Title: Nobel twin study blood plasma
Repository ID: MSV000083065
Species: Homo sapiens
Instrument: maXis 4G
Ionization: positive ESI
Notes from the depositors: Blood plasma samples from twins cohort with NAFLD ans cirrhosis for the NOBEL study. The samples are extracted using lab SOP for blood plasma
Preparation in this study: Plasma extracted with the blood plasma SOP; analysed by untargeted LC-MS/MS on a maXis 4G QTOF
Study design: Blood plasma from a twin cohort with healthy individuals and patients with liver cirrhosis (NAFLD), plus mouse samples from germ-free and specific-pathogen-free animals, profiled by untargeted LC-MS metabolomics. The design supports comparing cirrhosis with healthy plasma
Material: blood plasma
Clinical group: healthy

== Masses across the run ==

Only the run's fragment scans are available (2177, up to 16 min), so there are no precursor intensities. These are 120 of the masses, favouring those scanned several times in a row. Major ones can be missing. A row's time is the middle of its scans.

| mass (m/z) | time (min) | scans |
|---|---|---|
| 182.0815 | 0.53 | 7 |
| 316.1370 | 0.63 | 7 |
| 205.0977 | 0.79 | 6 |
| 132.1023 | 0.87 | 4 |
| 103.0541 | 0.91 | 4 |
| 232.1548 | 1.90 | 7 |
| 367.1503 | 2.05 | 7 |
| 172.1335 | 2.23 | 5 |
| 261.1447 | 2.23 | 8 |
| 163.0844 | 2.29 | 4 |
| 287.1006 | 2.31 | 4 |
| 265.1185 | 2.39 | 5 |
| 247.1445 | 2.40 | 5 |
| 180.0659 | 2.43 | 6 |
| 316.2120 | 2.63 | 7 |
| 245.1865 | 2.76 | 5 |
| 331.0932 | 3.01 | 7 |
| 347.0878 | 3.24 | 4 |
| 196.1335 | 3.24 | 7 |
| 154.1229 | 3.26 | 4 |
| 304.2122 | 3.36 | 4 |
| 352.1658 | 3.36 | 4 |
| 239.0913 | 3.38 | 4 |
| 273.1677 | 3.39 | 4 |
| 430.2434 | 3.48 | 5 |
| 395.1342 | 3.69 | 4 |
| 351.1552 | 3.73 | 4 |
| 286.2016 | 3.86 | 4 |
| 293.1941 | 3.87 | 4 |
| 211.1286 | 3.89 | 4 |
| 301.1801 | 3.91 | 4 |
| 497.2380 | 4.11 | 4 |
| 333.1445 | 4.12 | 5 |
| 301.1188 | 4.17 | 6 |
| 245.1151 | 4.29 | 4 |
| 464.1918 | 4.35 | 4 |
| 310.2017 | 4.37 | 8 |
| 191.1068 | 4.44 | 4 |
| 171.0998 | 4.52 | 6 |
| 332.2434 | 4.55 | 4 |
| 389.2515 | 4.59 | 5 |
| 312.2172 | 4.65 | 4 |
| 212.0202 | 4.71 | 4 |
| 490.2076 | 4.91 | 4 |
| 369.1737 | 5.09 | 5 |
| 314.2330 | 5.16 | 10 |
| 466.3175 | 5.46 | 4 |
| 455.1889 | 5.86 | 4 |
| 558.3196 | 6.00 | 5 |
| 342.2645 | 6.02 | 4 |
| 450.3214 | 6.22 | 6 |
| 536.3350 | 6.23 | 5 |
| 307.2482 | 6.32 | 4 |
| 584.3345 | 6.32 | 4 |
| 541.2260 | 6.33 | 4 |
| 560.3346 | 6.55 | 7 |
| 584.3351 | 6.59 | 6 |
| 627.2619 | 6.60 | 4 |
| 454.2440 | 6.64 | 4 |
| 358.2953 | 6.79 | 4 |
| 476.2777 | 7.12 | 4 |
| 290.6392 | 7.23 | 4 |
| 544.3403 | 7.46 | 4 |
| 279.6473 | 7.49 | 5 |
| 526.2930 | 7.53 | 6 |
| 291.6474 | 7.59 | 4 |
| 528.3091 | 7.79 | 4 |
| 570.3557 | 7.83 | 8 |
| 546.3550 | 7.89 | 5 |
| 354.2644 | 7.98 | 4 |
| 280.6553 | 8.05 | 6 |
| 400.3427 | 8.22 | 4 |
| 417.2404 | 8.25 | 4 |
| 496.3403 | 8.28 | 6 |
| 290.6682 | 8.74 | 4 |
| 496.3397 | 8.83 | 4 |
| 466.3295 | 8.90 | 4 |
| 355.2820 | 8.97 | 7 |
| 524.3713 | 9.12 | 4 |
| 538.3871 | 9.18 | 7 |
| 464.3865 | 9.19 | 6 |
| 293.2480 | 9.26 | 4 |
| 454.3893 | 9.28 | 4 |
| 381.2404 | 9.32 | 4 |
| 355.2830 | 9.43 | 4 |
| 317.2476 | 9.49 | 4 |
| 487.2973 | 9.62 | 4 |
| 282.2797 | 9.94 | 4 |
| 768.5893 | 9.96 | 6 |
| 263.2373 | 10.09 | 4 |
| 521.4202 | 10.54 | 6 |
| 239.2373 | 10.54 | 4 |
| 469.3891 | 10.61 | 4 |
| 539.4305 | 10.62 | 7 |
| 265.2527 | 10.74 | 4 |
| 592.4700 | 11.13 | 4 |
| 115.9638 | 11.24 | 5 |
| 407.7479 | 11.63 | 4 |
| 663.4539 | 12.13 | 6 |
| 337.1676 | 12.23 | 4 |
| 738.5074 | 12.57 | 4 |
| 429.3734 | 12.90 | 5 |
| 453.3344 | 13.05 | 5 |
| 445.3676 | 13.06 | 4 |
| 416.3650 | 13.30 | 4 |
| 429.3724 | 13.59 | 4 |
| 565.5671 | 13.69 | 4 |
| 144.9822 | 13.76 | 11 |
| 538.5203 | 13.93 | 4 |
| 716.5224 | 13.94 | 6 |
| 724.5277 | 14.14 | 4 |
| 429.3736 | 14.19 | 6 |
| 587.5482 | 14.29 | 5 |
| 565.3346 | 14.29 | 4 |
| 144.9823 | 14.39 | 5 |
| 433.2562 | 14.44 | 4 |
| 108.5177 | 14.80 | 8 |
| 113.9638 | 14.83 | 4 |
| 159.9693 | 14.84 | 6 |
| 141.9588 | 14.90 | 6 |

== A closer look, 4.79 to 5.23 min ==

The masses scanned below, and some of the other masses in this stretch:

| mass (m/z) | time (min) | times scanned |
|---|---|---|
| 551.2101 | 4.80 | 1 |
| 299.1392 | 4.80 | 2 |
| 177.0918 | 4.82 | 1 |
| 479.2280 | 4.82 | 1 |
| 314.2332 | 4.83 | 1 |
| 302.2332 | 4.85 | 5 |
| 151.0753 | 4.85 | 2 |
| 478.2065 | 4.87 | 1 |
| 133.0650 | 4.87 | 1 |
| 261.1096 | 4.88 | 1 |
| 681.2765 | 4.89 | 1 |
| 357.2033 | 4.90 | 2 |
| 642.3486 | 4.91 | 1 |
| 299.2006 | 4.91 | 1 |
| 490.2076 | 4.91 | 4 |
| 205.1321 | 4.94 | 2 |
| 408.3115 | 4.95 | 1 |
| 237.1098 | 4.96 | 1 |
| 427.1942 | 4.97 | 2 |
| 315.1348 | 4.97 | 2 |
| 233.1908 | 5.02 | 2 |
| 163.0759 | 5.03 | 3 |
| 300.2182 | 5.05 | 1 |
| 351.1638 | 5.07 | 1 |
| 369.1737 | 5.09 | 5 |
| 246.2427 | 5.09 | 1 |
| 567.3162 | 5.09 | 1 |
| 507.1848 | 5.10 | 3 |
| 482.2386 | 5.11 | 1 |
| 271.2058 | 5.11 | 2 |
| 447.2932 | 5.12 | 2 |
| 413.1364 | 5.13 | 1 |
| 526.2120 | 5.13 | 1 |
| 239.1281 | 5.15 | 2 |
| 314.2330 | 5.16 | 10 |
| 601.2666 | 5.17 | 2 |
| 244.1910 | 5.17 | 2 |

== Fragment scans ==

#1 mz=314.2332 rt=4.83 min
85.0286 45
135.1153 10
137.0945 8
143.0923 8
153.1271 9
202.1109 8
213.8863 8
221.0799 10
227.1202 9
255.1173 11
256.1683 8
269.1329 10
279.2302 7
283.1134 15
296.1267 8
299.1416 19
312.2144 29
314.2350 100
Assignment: Small ions: 153.1271 C10H17O+, 85.0286 C4H5O2+. Formula: undetermined. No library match.

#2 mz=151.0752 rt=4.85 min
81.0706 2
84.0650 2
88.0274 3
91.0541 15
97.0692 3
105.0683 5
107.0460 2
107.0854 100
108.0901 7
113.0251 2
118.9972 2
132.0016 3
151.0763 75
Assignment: Likely formula C9H10O2 ([M+H]+, ion C9H11O2+). A better scan would help confirm this.
Assigned peaks: 151.0763 = C9H11O2+ (precursor); 107.0854 = C8H11+ (loss of CO2); 91.0541 = C7H7+ (loss of C2H4O2)
Structure candidates for C9H10O2 [M+H]+, most likely first: 3,4-Dimethylbenzoic acid, Cc1ccc(C(=O)O)cc1C (8%); 3,5-dimethylbenzoic acid, Cc1cc(C)cc(C(=O)O)c1 (7%); 2,4-dimethylbenzoic acid, Cc1ccc(C(=O)O)c(C)c1 (3%); something else (82%)

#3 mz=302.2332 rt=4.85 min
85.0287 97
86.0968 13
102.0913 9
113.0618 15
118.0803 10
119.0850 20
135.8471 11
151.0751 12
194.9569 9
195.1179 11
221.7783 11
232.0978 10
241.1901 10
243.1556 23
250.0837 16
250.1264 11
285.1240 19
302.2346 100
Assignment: Small ions: 102.0913 C5H12NO+, 86.0968 C5H12N+, 85.0287 C4H5O2+. Formula candidates: C16H32NO4+, score 0.23. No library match.

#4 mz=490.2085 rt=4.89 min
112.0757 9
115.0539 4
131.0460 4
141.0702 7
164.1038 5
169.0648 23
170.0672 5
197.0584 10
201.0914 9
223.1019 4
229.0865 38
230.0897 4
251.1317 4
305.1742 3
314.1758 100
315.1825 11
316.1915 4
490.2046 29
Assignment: Likely formula C25H31NO9 ([M+H]+, ion C25H32NO9+).
Assigned peaks: 490.2046 = C25H32NO9+ (precursor); 316.1915 = C19H26NO3+; 315.1825 = C19H25NO3+•; 314.1758 = C19H24NO3+; 229.0865 = C14H13O3+; 201.0914 = C13H13O2+; 169.0648 = C12H9O+; 141.0702 = C11H9+; 112.0757 = C6H10NO+
Structure candidates for C25H31NO9 [M+H]+, most likely first: COc1cc(C=CC=CC=CC(=O)N2CCCCC2)ccc1OC1OC(C(=O)O)C(O)C(O)C1O (in silico) (12%); something else (88%)

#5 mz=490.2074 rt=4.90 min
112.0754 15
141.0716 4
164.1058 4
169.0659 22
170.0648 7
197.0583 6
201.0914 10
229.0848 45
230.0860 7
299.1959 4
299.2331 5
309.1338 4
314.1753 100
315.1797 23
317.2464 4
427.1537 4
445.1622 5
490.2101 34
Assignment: Likely formula C25H31NO9 ([M+H]+, ion C25H32NO9+). A better scan would help confirm this.
Assigned peaks: 490.2101 = C25H32NO9+ (precursor); 314.1753 = C19H24NO3+; 201.0914 = C13H13O2+; 112.0754 = C6H10NO+
Structure candidates for C25H31NO9 [M+H]+, most likely first: COc1cc(C=CC=CC=CC(=O)N2CCCCC2)ccc1OC1OC(C(=O)O)C(O)C(O)C1O (in silico) (10%); something else (90%)

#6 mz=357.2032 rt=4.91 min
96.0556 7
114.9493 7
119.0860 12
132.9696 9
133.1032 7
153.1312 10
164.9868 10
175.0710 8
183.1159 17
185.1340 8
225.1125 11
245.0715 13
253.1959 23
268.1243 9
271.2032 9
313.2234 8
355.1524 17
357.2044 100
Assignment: Losses from the precursor: C3H2O3 to 271.2032. Small ions: 119.0860 C9H11+, 96.0556 C4H6N3+. Formula: undetermined. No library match.

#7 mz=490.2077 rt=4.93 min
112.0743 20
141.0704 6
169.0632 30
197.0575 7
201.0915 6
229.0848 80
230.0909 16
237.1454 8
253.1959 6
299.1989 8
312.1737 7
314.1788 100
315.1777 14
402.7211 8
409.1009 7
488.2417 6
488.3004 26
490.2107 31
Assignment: Ion formula probably C25H32NO9+. A better scan would help confirm this.

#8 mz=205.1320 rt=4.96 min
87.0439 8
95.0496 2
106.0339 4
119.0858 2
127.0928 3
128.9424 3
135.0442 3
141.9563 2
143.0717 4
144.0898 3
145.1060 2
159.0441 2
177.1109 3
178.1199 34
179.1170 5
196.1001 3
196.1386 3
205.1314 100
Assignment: Ion formula probably C10H18N2NaO+. A better scan would help confirm this.
Assigned peaks: 205.1314 = C10H18N2NaO+ (precursor); 178.1199 = C9H17NNaO+ (loss of HCN); 119.0858 = C9H11+; 95.0496 = C6H7O+

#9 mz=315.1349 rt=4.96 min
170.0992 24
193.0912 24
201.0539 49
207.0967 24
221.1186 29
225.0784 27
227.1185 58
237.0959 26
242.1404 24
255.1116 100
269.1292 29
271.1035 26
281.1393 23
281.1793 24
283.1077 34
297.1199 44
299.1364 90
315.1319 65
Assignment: Losses from the precursor: CH4O to 283.1077, CH2O2 to 269.1292. Formula: undetermined. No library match.

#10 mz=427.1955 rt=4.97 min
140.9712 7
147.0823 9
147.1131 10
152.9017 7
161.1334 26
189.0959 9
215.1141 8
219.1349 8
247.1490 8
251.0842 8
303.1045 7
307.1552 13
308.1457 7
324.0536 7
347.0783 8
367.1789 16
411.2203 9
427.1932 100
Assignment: Small ions: 147.1131 C6H15N2O2+. Formula: undetermined. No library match.

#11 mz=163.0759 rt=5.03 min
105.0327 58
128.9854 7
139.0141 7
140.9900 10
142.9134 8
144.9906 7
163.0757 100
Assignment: Likely formula C10H10O2 ([M+H]+, ion C10H11O2+). A better scan would help confirm this.
Assigned peaks: 163.0757 = C10H11O2+ (precursor); 105.0327 = C7H5O+ (loss of C3H6O)
Structure candidates for C10H10O2 [M+H]+, most likely first: Benzoylacetone, CC(=O)CC(=O)c1ccccc1 (28%); Allyl benzoate, C=CCOC(=O)c1ccccc1 (14%); 1-(7-methoxycyclohepta-1,3,4,6-tetraen-1-yl)ethanone, COC1=CC=C=CC=C1C(C)=O (13%); something else (45%)

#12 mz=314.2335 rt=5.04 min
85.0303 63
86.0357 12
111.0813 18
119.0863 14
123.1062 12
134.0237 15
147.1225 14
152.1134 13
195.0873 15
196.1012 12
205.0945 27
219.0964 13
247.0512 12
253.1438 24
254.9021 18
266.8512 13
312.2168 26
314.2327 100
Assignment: Ion formula C17H32NO4+; adduct and structure open. A better scan would help confirm this. Much of the strong signal is not assigned to this ion.

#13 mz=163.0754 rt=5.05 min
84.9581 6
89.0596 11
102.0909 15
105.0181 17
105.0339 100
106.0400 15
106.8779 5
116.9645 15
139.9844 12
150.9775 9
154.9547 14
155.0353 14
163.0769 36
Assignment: Likely formula C10H10O2 ([M+H]+, ion C10H11O2+).

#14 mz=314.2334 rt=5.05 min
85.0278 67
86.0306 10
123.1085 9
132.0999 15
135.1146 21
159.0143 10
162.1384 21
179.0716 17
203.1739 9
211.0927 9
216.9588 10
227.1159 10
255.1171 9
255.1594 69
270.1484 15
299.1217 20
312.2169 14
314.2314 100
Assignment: Ion formula probably C17H32NO4+.

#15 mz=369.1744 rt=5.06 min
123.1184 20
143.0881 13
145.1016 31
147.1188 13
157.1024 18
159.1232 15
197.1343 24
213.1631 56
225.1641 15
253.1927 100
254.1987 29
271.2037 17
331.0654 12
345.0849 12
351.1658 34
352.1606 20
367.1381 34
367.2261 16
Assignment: Ion formula probably C19H29O5S+. Much of the strong signal is not assigned to this ion.

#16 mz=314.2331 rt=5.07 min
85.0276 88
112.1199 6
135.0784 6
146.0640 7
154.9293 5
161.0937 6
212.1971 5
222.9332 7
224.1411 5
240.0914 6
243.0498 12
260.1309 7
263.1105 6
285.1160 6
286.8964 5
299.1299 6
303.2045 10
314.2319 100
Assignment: Ion formula probably C17H32NO4+.
Assigned peaks: 314.2319 = C17H32NO4+ (precursor); 85.0276 = C4H5O2+

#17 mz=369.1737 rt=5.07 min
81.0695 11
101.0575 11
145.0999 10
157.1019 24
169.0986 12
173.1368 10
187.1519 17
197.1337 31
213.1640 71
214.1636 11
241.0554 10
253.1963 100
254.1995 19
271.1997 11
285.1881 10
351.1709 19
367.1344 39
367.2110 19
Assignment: Ion formula C19H29O5S+; adduct and structure open.

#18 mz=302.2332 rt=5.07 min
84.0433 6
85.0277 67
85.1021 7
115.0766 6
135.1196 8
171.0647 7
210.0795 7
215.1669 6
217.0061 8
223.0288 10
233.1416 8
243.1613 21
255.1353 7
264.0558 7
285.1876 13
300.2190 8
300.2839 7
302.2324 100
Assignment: Ion formula probably C16H32NO4+.

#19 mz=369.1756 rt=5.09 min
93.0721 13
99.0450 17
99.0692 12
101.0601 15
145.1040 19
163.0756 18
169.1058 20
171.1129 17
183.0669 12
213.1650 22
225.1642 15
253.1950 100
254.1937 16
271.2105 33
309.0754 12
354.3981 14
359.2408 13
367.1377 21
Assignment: Small ions: 171.1129 C8H15N2O2+, 101.0601 C5H9O2+. Formula: undetermined. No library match.

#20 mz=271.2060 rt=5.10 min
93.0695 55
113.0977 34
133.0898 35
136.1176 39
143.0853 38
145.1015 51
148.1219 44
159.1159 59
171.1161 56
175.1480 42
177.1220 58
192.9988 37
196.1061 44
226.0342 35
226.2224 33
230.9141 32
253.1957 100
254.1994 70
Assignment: Losses from the precursor: H2O to 253.1957. Small ions: 145.1015 C11H13+, 143.0853 C11H11+, 93.0695 C7H9+. Formula: undetermined. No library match.

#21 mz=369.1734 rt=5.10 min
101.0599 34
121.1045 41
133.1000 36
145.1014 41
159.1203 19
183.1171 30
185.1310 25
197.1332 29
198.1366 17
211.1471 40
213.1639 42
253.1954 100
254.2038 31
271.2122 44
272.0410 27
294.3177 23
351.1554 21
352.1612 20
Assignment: Ion formula C19H29O5S+; adduct and structure open. Much of the strong signal is not assigned to this ion.

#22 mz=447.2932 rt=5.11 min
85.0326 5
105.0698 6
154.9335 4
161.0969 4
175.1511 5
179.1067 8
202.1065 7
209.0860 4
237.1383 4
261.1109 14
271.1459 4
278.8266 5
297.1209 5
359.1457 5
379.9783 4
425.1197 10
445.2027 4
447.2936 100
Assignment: Small ions: 105.0698 C8H9+. Formula: undetermined. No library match.

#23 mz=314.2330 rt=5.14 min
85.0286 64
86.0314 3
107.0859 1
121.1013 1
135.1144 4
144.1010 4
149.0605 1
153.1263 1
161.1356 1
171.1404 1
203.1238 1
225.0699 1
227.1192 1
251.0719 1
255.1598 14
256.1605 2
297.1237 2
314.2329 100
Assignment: Fragments are those of a acylcarnitine. Mass fits CAR 10:1, C17H31NO4, as [M+H]+.
Assigned peaks: 314.2329 = C17H32NO4+ (precursor); 255.1598 = C14H23O4+ (loss of C3H9N); 144.1010 = C7H14NO2+; 85.0286 = C4H5O2+

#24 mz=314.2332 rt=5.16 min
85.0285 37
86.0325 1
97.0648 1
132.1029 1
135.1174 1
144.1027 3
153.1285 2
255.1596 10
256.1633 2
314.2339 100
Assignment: CAR 10:1, C17H31NO4, [M+H]+; acylcarnitine by its class-specific fragments.
Assigned peaks: 314.2339 = C17H32NO4+ (precursor); 255.1596 = C14H23O4+ (loss of C3H9N); 144.1027 = C7H14NO2+; 85.0285 = C4H5O2+

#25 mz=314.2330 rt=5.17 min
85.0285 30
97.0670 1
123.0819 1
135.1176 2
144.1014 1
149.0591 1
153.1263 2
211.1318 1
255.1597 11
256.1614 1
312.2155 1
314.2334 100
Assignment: acylcarnitine; CAR 10:1; C17H31NO4; [M+H]+.
Assigned peaks: 314.2334 = C17H32NO4+ (precursor); 255.1597 = C14H23O4+ (loss of C3H9N); 144.1014 = C7H14NO2+; 135.1176 = C10H15+; 85.0285 = C4H5O2+

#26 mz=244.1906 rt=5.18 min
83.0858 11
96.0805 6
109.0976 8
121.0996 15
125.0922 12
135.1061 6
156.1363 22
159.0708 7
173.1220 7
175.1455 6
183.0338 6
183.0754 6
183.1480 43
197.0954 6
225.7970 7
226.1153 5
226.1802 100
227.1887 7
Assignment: Likely formula C13H25NO3 ([M+H]+, ion C13H26NO3+).
Assigned peaks: 226.1802 = C13H24NO2+ (loss of H2O); 96.0805 = C6H10N+; 83.0858 = C6H11+
Structure candidates for C13H25NO3 [M+H]+, most likely first: N-Undecanoylglycine, CCCCCCCCCCC(=O)NCC(=O)O (45%); something else (55%)

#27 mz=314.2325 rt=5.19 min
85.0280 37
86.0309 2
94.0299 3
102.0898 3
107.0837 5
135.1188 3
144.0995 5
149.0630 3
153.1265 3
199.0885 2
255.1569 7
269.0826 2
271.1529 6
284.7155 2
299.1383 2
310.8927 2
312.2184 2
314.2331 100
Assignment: Ion formula C17H32NO4+; adduct and structure open.
Assigned peaks: 314.2331 = C17H32NO4+ (precursor); 153.1265 = C10H17O+; 85.0280 = C4H5O2+

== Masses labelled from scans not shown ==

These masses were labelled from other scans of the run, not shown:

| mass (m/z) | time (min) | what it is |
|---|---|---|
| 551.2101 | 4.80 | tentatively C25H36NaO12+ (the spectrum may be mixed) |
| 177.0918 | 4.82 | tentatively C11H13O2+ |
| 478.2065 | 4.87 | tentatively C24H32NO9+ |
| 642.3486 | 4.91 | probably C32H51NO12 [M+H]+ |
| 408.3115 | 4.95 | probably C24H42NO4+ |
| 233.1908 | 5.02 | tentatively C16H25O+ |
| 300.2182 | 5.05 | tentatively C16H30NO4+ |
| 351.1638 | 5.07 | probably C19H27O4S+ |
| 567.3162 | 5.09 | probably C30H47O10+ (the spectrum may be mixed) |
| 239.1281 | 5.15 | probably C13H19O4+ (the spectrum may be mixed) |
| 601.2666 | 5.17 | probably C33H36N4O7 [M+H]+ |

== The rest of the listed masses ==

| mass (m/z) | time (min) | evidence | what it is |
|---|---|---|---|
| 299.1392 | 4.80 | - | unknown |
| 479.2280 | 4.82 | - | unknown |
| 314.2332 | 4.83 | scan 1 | unknown |
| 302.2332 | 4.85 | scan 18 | tentatively C16H32NO4+ |
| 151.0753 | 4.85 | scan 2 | probably C9H10O2 [M+H]+ |
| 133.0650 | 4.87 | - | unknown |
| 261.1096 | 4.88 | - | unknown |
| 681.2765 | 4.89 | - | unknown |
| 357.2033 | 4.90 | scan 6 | unknown |
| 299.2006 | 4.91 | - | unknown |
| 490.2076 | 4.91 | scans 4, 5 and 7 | probably C25H31NO9 [M+H]+ |
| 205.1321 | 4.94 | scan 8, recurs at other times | tentatively C10H18N2NaO+ (perhaps background, or a peak's tail) |
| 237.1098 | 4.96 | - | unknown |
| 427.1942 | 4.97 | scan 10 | unknown |
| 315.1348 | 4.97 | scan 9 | unknown |
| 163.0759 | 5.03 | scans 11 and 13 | probably C10H10O2 [M+H]+ |
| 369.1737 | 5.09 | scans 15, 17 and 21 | tentatively C19H29O5S+ (the spectrum may be mixed) |
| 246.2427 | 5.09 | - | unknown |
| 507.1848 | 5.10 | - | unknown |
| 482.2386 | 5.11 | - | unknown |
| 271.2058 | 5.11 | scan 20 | unknown |
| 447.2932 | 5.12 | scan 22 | unknown |
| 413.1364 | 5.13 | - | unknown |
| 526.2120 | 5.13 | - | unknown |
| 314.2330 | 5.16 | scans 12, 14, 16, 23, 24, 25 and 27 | CAR 10:1, C17H31NO4 [M+H]+ |
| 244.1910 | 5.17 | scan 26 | probably C13H25NO3 [M+H]+ |